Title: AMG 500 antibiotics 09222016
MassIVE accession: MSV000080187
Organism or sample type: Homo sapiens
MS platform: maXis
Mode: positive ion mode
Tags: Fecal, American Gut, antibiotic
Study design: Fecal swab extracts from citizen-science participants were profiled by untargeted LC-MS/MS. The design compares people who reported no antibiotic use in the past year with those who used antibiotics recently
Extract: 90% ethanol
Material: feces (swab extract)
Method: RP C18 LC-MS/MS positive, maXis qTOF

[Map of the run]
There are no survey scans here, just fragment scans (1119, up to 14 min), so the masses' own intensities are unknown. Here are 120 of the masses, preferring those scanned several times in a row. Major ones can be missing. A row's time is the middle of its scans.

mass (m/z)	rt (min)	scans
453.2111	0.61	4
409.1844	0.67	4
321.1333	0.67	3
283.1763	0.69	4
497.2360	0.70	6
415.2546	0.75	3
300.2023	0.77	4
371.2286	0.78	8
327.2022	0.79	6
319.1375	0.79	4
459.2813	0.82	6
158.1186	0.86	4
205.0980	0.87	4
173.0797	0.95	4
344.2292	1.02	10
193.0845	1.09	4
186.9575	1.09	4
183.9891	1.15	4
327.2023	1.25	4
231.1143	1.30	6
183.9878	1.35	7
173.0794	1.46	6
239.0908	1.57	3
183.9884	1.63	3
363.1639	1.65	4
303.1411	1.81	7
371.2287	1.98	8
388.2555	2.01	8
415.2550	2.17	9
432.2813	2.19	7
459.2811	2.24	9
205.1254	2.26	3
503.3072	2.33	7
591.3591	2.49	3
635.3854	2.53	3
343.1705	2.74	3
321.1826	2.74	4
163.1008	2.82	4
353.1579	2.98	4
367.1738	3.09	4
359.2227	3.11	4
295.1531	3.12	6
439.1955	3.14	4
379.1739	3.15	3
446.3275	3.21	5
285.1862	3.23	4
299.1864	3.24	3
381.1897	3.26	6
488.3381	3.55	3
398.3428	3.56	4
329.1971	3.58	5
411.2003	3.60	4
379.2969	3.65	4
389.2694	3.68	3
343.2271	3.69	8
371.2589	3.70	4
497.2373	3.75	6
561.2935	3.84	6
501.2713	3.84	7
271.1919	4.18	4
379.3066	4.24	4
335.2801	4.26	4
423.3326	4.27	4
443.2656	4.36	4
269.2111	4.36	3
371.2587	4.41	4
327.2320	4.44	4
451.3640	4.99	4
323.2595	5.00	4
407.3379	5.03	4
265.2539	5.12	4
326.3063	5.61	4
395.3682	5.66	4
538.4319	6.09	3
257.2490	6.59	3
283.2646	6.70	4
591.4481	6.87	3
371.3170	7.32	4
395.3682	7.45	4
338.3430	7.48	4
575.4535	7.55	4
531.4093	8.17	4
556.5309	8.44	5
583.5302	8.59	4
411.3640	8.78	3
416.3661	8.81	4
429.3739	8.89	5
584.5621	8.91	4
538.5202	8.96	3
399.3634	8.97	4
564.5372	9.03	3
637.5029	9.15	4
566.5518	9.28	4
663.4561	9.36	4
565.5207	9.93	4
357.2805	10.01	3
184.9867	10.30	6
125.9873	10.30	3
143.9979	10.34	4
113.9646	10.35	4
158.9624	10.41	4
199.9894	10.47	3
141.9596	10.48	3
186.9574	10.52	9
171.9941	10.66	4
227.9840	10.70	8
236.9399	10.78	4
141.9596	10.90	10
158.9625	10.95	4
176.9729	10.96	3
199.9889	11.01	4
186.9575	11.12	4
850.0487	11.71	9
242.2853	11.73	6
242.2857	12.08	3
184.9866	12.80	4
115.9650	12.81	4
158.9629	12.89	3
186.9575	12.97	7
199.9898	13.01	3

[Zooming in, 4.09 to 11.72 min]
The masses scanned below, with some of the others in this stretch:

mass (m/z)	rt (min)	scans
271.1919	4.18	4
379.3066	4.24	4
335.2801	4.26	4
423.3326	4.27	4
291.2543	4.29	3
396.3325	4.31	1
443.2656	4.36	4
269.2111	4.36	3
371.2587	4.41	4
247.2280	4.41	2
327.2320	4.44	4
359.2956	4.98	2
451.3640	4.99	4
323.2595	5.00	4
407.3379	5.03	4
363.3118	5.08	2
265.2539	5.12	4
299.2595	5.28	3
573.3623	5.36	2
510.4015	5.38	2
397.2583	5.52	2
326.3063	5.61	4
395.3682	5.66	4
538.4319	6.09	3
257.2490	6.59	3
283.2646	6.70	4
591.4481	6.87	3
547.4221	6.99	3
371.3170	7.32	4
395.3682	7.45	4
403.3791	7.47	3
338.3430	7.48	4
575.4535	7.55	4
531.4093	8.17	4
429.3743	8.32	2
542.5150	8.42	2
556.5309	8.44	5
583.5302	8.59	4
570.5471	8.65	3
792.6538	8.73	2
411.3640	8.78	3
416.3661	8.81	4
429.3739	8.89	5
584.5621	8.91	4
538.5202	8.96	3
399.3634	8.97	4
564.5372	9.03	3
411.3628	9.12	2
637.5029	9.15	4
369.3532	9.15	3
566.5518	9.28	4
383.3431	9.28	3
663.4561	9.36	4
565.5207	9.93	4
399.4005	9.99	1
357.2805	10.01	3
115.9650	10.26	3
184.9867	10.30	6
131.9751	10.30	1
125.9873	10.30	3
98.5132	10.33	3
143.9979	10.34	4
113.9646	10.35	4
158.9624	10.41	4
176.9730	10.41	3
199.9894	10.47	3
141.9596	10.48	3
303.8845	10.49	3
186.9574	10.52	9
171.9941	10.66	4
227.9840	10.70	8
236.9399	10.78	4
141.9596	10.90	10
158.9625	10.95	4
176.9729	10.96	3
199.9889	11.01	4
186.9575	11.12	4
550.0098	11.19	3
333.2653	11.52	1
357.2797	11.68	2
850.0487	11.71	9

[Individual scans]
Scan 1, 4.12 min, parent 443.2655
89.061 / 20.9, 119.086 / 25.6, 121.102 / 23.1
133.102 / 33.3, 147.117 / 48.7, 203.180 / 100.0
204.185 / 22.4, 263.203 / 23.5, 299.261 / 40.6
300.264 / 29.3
Ion formula probably C23H39O8+.
Structure candidates for C23H38O8 [M+H]+, most likely first: Cochliobolin E, CC(=O)OCC1C2C(COC3OC(CO)C(O)C(O)C3O)=C(C)C1(C)CCC2C(C)C: 11% | other: 89%
Peak assignments: m/z 299.261 C18H35O3+ | m/z 203.180 C15H23+ | m/z 147.117 C11H15+ | m/z 133.102 C10H13+ | m/z 121.102 C9H13+ | m/z 119.086 C9H11+ | m/z 89.061 C4H9O2+

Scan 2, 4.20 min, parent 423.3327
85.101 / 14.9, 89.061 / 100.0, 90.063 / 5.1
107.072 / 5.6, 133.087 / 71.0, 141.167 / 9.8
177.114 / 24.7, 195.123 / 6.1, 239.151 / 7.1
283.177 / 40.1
[M+H]+ of C22H46O7; a weak lead is CCCCCCCCCCOCCOCCOCCOCCOCCOCCO or something close to it. Class: Organooxygen compounds.
Peak assignments: m/z 283.177 C12H27O7+ | m/z 239.151 C10H23O6+ | m/z 177.114 C8H17O4+ | m/z 133.087 C6H13O3+ | m/z 89.061 C4H9O2+ | m/z 85.101 C6H13+

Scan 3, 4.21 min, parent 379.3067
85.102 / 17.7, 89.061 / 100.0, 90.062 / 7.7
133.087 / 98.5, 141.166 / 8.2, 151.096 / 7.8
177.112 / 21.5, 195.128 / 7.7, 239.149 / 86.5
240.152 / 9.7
Likely formula C20H42O6 ([M+H]+, ion C20H43O6+). This scan alone may not settle the call.
Structure candidates for C20H42O6 [M+H]+, most likely first: 2-[2-[2-[2-(2-decoxyethoxy)ethoxy]ethoxy]ethoxy]ethanol, CCCCCCCCCCOCCOCCOCCOCCOCCO: 27% | CC(C)CCCCCCCOCCOCCOCCOCCOCCO: 6% | CCCCCCC(C)CCOCCOCCOCCOCCOCCO: 5% | CCCCCCCC(C)COCCOCCOCCOCCOCCO: 4% | other: 58%
Peak assignments: m/z 141.166 C10H21+ | m/z 133.087 C6H13O3+ | m/z 89.061 C4H9O2+ | m/z 85.102 C6H13+

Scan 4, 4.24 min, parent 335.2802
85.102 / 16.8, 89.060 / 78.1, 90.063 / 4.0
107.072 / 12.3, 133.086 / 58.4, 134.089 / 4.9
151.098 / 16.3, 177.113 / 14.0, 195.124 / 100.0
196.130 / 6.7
[M+H]+ of C18H38O5; a weak lead is 2-[2-[2-(2-decoxyethoxy)ethoxy]ethoxy]ethanol, CCCCCCCCCCOCCOCCOCCOCCO or something close to it. Class: Organooxygen compounds.
Peak assignments: m/z 195.124 C8H19O5+ | m/z 151.098 C6H15O4+ | m/z 107.072 C4H11O3+ | m/z 85.102 C6H13+

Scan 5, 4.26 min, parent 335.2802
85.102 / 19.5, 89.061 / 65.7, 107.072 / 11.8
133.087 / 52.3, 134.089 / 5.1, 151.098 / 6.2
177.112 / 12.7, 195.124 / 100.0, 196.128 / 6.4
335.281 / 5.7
[M+H]+ of C18H38O5; a weak lead is 2-[2-[2-(2-decoxyethoxy)ethoxy]ethoxy]ethanol, CCCCCCCCCCOCCOCCOCCOCCO or something close to it. Class: Organooxygen compounds.
Peak assignments: m/z 335.281 precursor | m/z 195.124 C8H19O5+ | m/z 151.098 C6H15O4+ | m/z 107.072 C4H11O3+ | m/z 85.102 C6H13+

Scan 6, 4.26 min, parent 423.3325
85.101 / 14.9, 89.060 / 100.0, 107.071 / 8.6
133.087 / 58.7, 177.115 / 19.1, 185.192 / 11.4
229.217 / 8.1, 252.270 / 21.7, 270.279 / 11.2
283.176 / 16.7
[M+H]+ of C22H46O7; a weak lead is CCCCCCCCCCOCCOCCOCCOCCOCCOCCO or something close to it. Class: Organooxygen compounds.
Peak assignments: m/z 283.176 C12H27O7+ | m/z 229.217 C14H29O2+ | m/z 185.192 C12H25O+ | m/z 133.087 C6H13O3+ | m/z 107.071 C4H11O3+ | m/z 89.060 C4H9O2+ | m/z 85.101 C6H13+

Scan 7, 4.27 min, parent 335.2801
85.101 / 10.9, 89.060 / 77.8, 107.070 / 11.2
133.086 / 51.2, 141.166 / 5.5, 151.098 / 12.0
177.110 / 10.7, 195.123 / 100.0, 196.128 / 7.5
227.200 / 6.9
Likely formula C18H38O5 ([M+H]+, ion C18H39O5+). This scan alone may not settle the call.
Structure candidates for C18H38O5 [M+H]+, most likely first: 2-[2-[2-(2-decoxyethoxy)ethoxy]ethoxy]ethanol, CCCCCCCCCCOCCOCCOCCOCCO: 28% | 2-[2-[2-[2-(3-methylnonoxy)ethoxy]ethoxy]ethoxy]ethanol, CCCCCCC(C)CCOCCOCCOCCOCCO: 3% | other: 69%
Peak assignments: m/z 195.123 C8H19O5+ | m/z 151.098 C6H15O4+ | m/z 107.070 C4H11O3+

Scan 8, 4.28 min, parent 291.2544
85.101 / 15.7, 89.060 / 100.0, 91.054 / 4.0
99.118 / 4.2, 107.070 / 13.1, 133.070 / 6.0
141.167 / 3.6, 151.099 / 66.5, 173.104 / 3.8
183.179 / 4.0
Likely formula C16H34O4 ([M+H]+, ion C16H35O4+). This scan alone may not settle the call.
Structure candidates for C16H34O4 [M+H]+, most likely first: 2-[2-(2-decoxyethoxy)ethoxy]ethanol, CCCCCCCCCCOCCOCCOCCO: 29% | 2-[2-(2-decan-5-yloxyethoxy)ethoxy]ethanol, CCCCCC(CCCC)OCCOCCOCCO: 6% | 2-[2-[2-(4-methylnonoxy)ethoxy]ethoxy]ethanol, CCCCCC(C)CCCOCCOCCOCCO: 3% | 2-[2-[2-(7-methylnonoxy)ethoxy]ethoxy]ethanol, CCC(C)CCCCCCOCCOCCOCCO: 3% | 2-[2-(2-decan-2-yloxyethoxy)ethoxy]ethanol, CCCCCCCCC(C)OCCOCCOCCO: 3% | other: 56%
Peak assignments: m/z 107.070 C4H11O3+ | m/z 99.118 C7H15+ | m/z 85.101 C6H13+

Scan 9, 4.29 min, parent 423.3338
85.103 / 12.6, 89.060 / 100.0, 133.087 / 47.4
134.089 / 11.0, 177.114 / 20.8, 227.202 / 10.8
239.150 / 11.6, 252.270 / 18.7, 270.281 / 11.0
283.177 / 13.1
Likely formula C22H46O7 ([M+H]+, ion C22H47O7+). This scan alone may not settle the call.
Structure candidates for C22H46O7 [M+H]+, most likely first: CCCCCCCCCCOCCOCCOCCOCCOCCOCCO: 28% | CCCCCCC(CCC)OCCOCCOCCOCCOCCOCCO: 4% | other: 68%
Peak assignments: m/z 283.177 C12H27O7+ | m/z 239.150 C10H23O6+ | m/z 227.202 C14H27O2+ | m/z 177.114 C8H17O4+ | m/z 133.087 C6H13O3+ | m/z 89.060 C4H9O2+ | m/z 85.103 C6H13+

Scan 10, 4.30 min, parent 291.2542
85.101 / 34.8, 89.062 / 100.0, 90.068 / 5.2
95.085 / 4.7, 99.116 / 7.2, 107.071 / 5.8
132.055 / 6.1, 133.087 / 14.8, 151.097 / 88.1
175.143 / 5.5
Likely formula C16H34O4 ([M+H]+, ion C16H35O4+). This scan alone may not settle the call.
Structure candidates for C16H34O4 [M+H]+, most likely first: 2-[2-(2-decoxyethoxy)ethoxy]ethanol, CCCCCCCCCCOCCOCCOCCO: 39% | other: 61%
Peak assignments: m/z 151.097 C6H15O4+ | m/z 107.071 C4H11O3+ | m/z 85.101 C6H13+

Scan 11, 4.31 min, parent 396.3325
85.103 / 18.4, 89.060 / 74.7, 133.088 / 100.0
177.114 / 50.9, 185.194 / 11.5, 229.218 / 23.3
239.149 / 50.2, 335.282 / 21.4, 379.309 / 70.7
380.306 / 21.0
Elutes with scan 3, and the two masses fit one molecule, C20H42O6, as [M+H]+ there and [M+NH4]+ here. So this ion is probably C20H46NO6+.

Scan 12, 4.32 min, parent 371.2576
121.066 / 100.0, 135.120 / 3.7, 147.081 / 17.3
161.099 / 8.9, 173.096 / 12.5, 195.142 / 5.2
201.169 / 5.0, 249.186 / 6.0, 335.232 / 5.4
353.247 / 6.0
Ion formula C24H35O3+; adduct and structure open. This scan alone may not settle the call.
Peak assignments: m/z 249.186 C16H25O2+ | m/z 147.081 C10H11O+ | m/z 121.066 C8H9O+

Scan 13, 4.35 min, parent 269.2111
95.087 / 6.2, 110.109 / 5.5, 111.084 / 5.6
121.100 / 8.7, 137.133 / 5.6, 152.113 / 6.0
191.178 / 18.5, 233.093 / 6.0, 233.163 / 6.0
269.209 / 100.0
Low-mass fragments fit 137.133 C10H17+.

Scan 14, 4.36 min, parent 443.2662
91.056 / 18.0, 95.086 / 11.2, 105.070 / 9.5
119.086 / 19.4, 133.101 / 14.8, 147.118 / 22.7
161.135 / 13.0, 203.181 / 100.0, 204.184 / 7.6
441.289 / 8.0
Ion formula probably C23H39O8+.
Structure candidates for C23H38O8 [M+H]+, most likely first: Cochliobolin E, CC(=O)OCC1C2C(COC3OC(CO)C(O)C(O)C3O)=C(C)C1(C)CCC2C(C)C: 11% | other: 89%
Peak assignments: m/z 203.181 C15H23+ | m/z 147.118 C11H15+ | m/z 133.101 C10H13+ | m/z 119.086 C9H11+ | m/z 105.070 C8H9+ | m/z 95.086 C7H11+

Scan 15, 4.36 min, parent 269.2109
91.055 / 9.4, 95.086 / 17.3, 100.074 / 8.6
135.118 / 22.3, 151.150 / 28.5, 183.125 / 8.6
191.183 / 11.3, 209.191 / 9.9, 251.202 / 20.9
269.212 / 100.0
Ion formula probably C16H29O3+. This scan alone may not settle the call.

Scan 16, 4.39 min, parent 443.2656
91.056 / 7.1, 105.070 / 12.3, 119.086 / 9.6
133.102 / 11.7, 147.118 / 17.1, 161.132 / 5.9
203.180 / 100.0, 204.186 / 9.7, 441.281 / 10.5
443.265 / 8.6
Ion formula probably C23H39O8+.
Structure candidates for C23H38O8 [M+H]+, most likely first: Cochliobolin E, CC(=O)OCC1C2C(COC3OC(CO)C(O)C(O)C3O)=C(C)C1(C)CCC2C(C)C: 11% | other: 89%
Peak assignments: m/z 443.265 precursor | m/z 203.180 C15H23+ | m/z 147.118 C11H15+ | m/z 133.102 C10H13+ | m/z 119.086 C9H11+ | m/z 105.070 C8H9+

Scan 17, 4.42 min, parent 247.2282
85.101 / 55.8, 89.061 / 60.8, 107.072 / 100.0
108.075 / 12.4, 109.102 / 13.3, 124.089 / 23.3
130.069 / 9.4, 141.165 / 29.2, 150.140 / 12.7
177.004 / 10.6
Low-mass fragments fit 141.165 C10H21+, 89.061 C4H9O2+. Commonly read as 89.061 (polyethylene glycol unit), though other structures fit.

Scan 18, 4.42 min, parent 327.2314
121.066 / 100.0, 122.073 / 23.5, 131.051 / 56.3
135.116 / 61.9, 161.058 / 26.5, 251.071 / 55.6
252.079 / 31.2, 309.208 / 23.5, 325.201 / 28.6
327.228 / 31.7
Ion formula probably C22H31O2+. This scan alone may not settle the call.

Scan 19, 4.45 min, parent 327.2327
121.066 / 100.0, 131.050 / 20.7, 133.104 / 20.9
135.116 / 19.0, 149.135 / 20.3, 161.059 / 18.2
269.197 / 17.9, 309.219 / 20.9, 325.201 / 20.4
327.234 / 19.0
Likely formula C22H30O2 ([M+H]+, ion C22H31O2+).

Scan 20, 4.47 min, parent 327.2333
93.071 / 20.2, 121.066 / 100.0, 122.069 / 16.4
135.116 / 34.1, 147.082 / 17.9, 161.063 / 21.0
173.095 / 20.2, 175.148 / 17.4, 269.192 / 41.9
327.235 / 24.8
Likely formula C22H30O2 ([M+H]+, ion C22H31O2+).
Structure candidates for C22H30O2 [M+H]+, most likely first: CC(C=O)C1CCC2C3CCC4=CC(=O)C=CC4(C)C3CCC12C: 15% | C=CCC1CC2=CC(=O)C=CC2(C)C2CCC3(C)C(O)CCC3C12: 13% | CC(=CO)C1CCC2C3CCC4=CC(=O)C=CC4(C)C3CCC12C: 6% | other: 66%
Peak assignments: m/z 327.235 precursor | m/z 269.192 C19H25O+ | m/z 175.148 C13H19+ | m/z 121.066 C8H9O+ | m/z 93.071 C7H9+

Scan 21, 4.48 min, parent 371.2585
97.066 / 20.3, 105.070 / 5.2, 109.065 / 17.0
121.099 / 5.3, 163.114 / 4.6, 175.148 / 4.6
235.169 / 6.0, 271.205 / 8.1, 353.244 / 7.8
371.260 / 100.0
Ion formula C24H35O3+; adduct and structure open.

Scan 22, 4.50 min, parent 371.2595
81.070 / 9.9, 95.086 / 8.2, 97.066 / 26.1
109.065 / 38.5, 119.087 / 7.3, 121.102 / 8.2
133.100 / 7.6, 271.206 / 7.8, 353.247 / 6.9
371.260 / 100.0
[M+H]+ of C24H34O3; a weak lead is CC(C=CC(=O)O)C1CCC2C3CCC4=CC(=O)CCC4(C)C3CCC12C or something close to it.
Structure candidates for C24H34O3 [M+H]+, most likely first: CC(C=CC(=O)O)C1CCC2C3CCC4=CC(=O)CCC4(C)C3CCC12C: 40% | CC1CCC2(C)C(CCC23CCC(=O)O3)C12CCC1=CC(=O)CCC1(C)C2: 5% | CC1C2C3CCC4=CC(=O)CCC4(C)C3CCC2(C)C2(CCC(=O)O2)C1C: 3% | other: 52%
Peak assignments: m/z 371.260 precursor | m/z 271.206 C19H27O+ | m/z 121.102 C9H13+ | m/z 119.087 C9H11+ | m/z 109.065 C7H9O+ | m/z 97.066 C6H9O+ | m/z 95.086 C7H11+ | m/z 81.070 C6H9+

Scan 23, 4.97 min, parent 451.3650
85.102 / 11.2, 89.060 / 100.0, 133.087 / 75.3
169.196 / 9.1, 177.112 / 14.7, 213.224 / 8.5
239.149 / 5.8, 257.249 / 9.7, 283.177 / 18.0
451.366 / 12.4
[M+H]+ of C24H50O7; a weak lead is Hexaethylene glycol monododecyl ether, CCCCCCCCCCCCOCCOCCOCCOCCOCCOCCO or something close to it. Class: Organooxygen compounds.
Peak assignments: m/z 451.366 precursor | m/z 283.177 C12H27O7+ | m/z 257.249 C16H33O2+ | m/z 213.224 C14H29O+ | m/z 169.196 C12H25+ | m/z 85.102 C6H13+

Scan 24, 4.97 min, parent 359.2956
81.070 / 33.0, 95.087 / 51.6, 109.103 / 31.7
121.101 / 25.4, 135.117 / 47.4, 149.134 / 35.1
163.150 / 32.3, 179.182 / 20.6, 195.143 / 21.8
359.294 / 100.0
Low-mass fragments fit 163.150 C12H19+, 149.134 C11H17+, 135.117 C10H15+, 121.101 C9H13+, 81.070 C6H9+.

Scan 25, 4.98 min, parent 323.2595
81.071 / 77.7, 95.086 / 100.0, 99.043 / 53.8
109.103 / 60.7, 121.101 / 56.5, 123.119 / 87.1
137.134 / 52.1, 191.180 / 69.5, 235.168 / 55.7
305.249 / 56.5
Ion formula C20H35O3+; adduct and structure open. This scan alone may not settle the call.

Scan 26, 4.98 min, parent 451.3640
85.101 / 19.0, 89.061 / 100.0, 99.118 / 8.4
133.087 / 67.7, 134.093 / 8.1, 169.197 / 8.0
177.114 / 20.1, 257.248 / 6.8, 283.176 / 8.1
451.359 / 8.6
[M+H]+ of C24H50O7; a weak lead is Hexaethylene glycol monododecyl ether, CCCCCCCCCCCCOCCOCCOCCOCCOCCOCCO or something close to it. Class: Organooxygen compounds.
Peak assignments: m/z 283.176 C12H27O7+ | m/z 169.197 C12H25+ | m/z 99.118 C7H15+ | m/z 85.101 C6H13+

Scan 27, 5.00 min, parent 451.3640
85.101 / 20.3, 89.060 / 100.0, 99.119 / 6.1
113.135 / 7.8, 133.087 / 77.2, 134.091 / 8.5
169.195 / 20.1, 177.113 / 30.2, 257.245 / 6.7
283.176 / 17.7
[M+H]+ of C24H50O7; a weak lead is Hexaethylene glycol monododecyl ether, CCCCCCCCCCCCOCCOCCOCCOCCOCCOCCO or something close to it.
Peak assignments: m/z 283.176 C12H27O7+ | m/z 85.101 C6H13+

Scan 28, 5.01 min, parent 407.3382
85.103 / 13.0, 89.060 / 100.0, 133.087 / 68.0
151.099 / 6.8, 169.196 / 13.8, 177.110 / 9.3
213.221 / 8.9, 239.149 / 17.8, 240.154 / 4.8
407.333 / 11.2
[M+H]+ of C22H46O6; a weak lead is Laureth-5, CCCCCCCCCCCCOCCOCCOCCOCCOCCO or something close to it. This scan alone may not settle the call.
Structure candidates for C22H46O6 [M+H]+, most likely first: Laureth-5, CCCCCCCCCCCCOCCOCCOCCOCCOCCO: 34% | CCCCCCCCC(C)CCOCCOCCOCCOCCOCCO: 5% | CCC(CC)CCCCCCCOCCOCCOCCOCCOCCO: 3% | CCCC(C)CCCCCCCOCCOCCOCCOCCOCCO: 3% | CCCCCCCCCC(C)COCCOCCOCCOCCOCCO: 3% | other: 52%
Peak assignments: m/z 169.196 C12H25+

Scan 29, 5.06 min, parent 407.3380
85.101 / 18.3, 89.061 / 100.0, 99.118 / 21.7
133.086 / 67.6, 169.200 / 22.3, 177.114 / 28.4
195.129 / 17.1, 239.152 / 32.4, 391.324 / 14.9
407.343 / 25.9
[M+H]+ of C22H46O6; a weak lead is Laureth-5, CCCCCCCCCCCCOCCOCCOCCOCCOCCO or something close to it. Class: Organooxygen compounds. This scan alone may not settle the call.
Peak assignments: m/z 407.343 precursor | m/z 99.118 C7H15+ | m/z 85.101 C6H13+

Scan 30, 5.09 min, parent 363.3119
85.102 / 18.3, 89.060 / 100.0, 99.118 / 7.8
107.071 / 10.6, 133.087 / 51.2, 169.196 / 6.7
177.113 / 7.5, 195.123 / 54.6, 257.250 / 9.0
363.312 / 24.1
[M+H]+ of C20H42O5; a weak lead is 3,6,9,12-Tetraoxatetracosan-1-ol, CCCCCCCCCCCCOCCOCCOCCOCCO or something close to it. Class: Organooxygen compounds.
Structure candidates for C20H42O5 [M+H]+, most likely first: 3,6,9,12-Tetraoxatetracosan-1-ol, CCCCCCCCCCCCOCCOCCOCCOCCO: 41% | other: 59%
Peak assignments: m/z 363.312 precursor | m/z 169.196 C12H25+ | m/z 107.071 C4H11O3+ | m/z 99.118 C7H15+ | m/z 85.102 C6H13+

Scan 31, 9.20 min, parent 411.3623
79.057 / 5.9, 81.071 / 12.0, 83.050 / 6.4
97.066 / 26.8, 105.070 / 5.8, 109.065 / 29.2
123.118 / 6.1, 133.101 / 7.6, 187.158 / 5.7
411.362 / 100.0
Low-mass fragments fit 133.101 C10H13+, 123.118 C9H15+, 105.070 C8H9+, 83.050 C5H7O+, 81.071 C6H9+.

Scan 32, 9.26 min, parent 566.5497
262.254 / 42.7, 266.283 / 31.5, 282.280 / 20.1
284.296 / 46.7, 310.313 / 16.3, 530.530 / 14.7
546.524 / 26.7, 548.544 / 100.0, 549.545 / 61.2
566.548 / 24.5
Likely formula C36H71NO3 ([M+H]+, ion C36H72NO3+). This scan alone may not settle the call.
Peak assignments: m/z 566.548 precursor | m/z 548.544 C36H70NO2+ | m/z 310.313 C20H40NO+ | m/z 284.296 C18H38NO+ | m/z 282.280 C18H36NO+ | m/z 262.254 C18H32N+

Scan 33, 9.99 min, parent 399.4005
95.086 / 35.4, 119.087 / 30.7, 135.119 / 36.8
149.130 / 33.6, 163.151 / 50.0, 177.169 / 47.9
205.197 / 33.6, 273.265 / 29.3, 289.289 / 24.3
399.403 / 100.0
Ion formula probably C29H51+. Much of the strong signal is not assigned to this ion.

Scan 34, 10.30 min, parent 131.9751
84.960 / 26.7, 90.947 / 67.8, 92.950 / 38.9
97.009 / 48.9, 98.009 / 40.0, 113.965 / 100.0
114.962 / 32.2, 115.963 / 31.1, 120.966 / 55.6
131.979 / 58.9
Likely inorganic or metal-containing ion.

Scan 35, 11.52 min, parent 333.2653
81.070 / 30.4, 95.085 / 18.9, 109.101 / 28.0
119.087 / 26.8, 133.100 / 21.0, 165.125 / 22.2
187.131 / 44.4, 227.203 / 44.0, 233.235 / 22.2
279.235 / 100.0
Neutral losses: 3 H2O to 279.235. Low-mass fragments fit 109.101 C8H13+.

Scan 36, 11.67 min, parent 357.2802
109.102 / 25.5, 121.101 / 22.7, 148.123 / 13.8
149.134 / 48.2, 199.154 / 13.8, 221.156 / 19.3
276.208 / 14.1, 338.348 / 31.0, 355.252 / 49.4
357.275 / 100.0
Low-mass fragments fit 149.134 C11H17+, 121.101 C9H13+, 109.102 C8H13+.

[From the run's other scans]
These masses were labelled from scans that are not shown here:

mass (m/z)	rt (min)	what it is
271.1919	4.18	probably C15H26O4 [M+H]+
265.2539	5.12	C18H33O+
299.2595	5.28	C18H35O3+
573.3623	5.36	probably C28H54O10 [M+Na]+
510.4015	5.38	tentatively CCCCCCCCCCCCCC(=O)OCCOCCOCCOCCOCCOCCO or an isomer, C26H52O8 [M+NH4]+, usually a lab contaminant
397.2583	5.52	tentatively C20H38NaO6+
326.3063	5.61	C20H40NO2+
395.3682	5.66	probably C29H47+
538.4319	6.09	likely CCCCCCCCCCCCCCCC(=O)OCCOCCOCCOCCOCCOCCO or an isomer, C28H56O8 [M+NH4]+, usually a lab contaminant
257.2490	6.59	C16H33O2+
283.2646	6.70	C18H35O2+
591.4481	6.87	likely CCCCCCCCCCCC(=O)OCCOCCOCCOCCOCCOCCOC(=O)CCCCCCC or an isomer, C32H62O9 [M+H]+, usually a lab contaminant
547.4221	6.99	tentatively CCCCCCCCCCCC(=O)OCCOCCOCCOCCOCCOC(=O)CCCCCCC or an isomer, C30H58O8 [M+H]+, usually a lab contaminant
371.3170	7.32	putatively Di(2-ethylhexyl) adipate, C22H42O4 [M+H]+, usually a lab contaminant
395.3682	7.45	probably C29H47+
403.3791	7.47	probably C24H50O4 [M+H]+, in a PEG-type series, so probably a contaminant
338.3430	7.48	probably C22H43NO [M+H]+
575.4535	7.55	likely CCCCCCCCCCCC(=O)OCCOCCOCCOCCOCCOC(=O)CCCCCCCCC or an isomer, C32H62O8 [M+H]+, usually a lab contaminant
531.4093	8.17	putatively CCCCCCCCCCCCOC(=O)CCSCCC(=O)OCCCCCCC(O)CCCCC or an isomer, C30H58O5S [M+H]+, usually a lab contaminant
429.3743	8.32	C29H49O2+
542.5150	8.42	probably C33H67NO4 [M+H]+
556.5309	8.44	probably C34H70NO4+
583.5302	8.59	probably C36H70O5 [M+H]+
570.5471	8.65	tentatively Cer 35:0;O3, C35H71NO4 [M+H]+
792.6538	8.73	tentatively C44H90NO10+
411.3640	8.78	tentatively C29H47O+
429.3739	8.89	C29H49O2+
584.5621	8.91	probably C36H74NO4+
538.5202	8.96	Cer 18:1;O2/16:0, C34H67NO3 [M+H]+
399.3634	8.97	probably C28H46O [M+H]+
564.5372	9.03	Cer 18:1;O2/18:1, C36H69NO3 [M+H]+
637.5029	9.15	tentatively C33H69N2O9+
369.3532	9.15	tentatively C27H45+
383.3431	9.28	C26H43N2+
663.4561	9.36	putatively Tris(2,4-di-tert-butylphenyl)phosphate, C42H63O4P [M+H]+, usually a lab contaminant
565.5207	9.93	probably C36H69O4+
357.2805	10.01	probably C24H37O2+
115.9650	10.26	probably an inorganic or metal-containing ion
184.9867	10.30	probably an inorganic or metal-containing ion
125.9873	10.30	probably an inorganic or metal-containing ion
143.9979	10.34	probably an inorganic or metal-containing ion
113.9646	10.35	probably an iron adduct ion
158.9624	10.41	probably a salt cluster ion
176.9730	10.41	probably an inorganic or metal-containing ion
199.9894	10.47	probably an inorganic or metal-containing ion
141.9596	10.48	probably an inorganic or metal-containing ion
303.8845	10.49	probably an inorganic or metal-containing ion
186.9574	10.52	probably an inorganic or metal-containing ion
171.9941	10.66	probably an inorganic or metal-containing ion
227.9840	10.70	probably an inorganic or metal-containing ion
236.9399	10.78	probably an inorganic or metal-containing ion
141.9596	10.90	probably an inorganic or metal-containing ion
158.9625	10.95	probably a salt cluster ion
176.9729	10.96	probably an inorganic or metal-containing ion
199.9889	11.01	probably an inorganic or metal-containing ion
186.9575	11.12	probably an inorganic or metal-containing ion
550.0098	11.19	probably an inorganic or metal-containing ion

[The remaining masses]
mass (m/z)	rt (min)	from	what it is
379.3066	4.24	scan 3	probably C20H42O6 [M+H]+, in a PEG-type series, so probably a contaminant
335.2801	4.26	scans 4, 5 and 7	tentatively 2-[2-[2-(2-decoxyethoxy)ethoxy]ethoxy]ethanol or an isomer, C18H38O5 [M+H]+, usually a lab contaminant
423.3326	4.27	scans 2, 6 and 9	tentatively CCCCCCCCCCOCCOCCOCCOCCOCCOCCO or an isomer, C22H46O7 [M+H]+, usually a lab contaminant
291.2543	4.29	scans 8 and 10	probably C16H34O4 [M+H]+, in a PEG-type series, so probably a contaminant
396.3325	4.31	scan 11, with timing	probably [M+NH4]+ of the molecule that gives 379.3066 (C20H42O6), in a PEG-type series, so probably a contaminant
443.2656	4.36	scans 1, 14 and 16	tentatively C23H39O8+
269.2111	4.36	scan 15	tentatively C16H29O3+
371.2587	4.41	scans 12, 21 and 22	tentatively CC(C=CC(=O)O)C1CCC2C3CCC4=CC(=O)CCC4(C)C3CCC12C or an isomer, C24H34O3 [M+H]+
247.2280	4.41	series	probably an ethoxylated polymer, one of a series 44.026 Da apart in neutral mass
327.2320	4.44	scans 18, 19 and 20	probably C22H30O2 [M+H]+
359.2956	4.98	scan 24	unassigned
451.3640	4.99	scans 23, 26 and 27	tentatively Hexaethylene glycol monododecyl ether or an isomer, C24H50O7 [M+H]+, usually a lab contaminant
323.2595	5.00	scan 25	probably C20H35O3+
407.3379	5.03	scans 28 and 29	tentatively Laureth-5 or an isomer, C22H46O6 [M+H]+, usually a lab contaminant
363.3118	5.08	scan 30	tentatively 3,6,9,12-Tetraoxatetracosan-1-ol or an isomer, C20H42O5 [M+H]+, usually a lab contaminant
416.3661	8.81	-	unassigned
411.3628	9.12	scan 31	unassigned
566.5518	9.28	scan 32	probably C36H71NO3 [M+H]+
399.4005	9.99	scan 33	tentatively C29H51+ (the spectrum may be mixed)
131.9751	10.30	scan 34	probably an inorganic or metal-containing ion
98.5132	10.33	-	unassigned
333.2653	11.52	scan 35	unassigned
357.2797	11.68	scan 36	unassigned
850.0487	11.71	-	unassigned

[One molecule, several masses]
- At 4.24 min, 2 masses probably come from one molecule, C20H42O6, in a PEG-type series, so probably a contaminant: 379.3066 [M+H]+ and 396.3325 [M+NH4]+.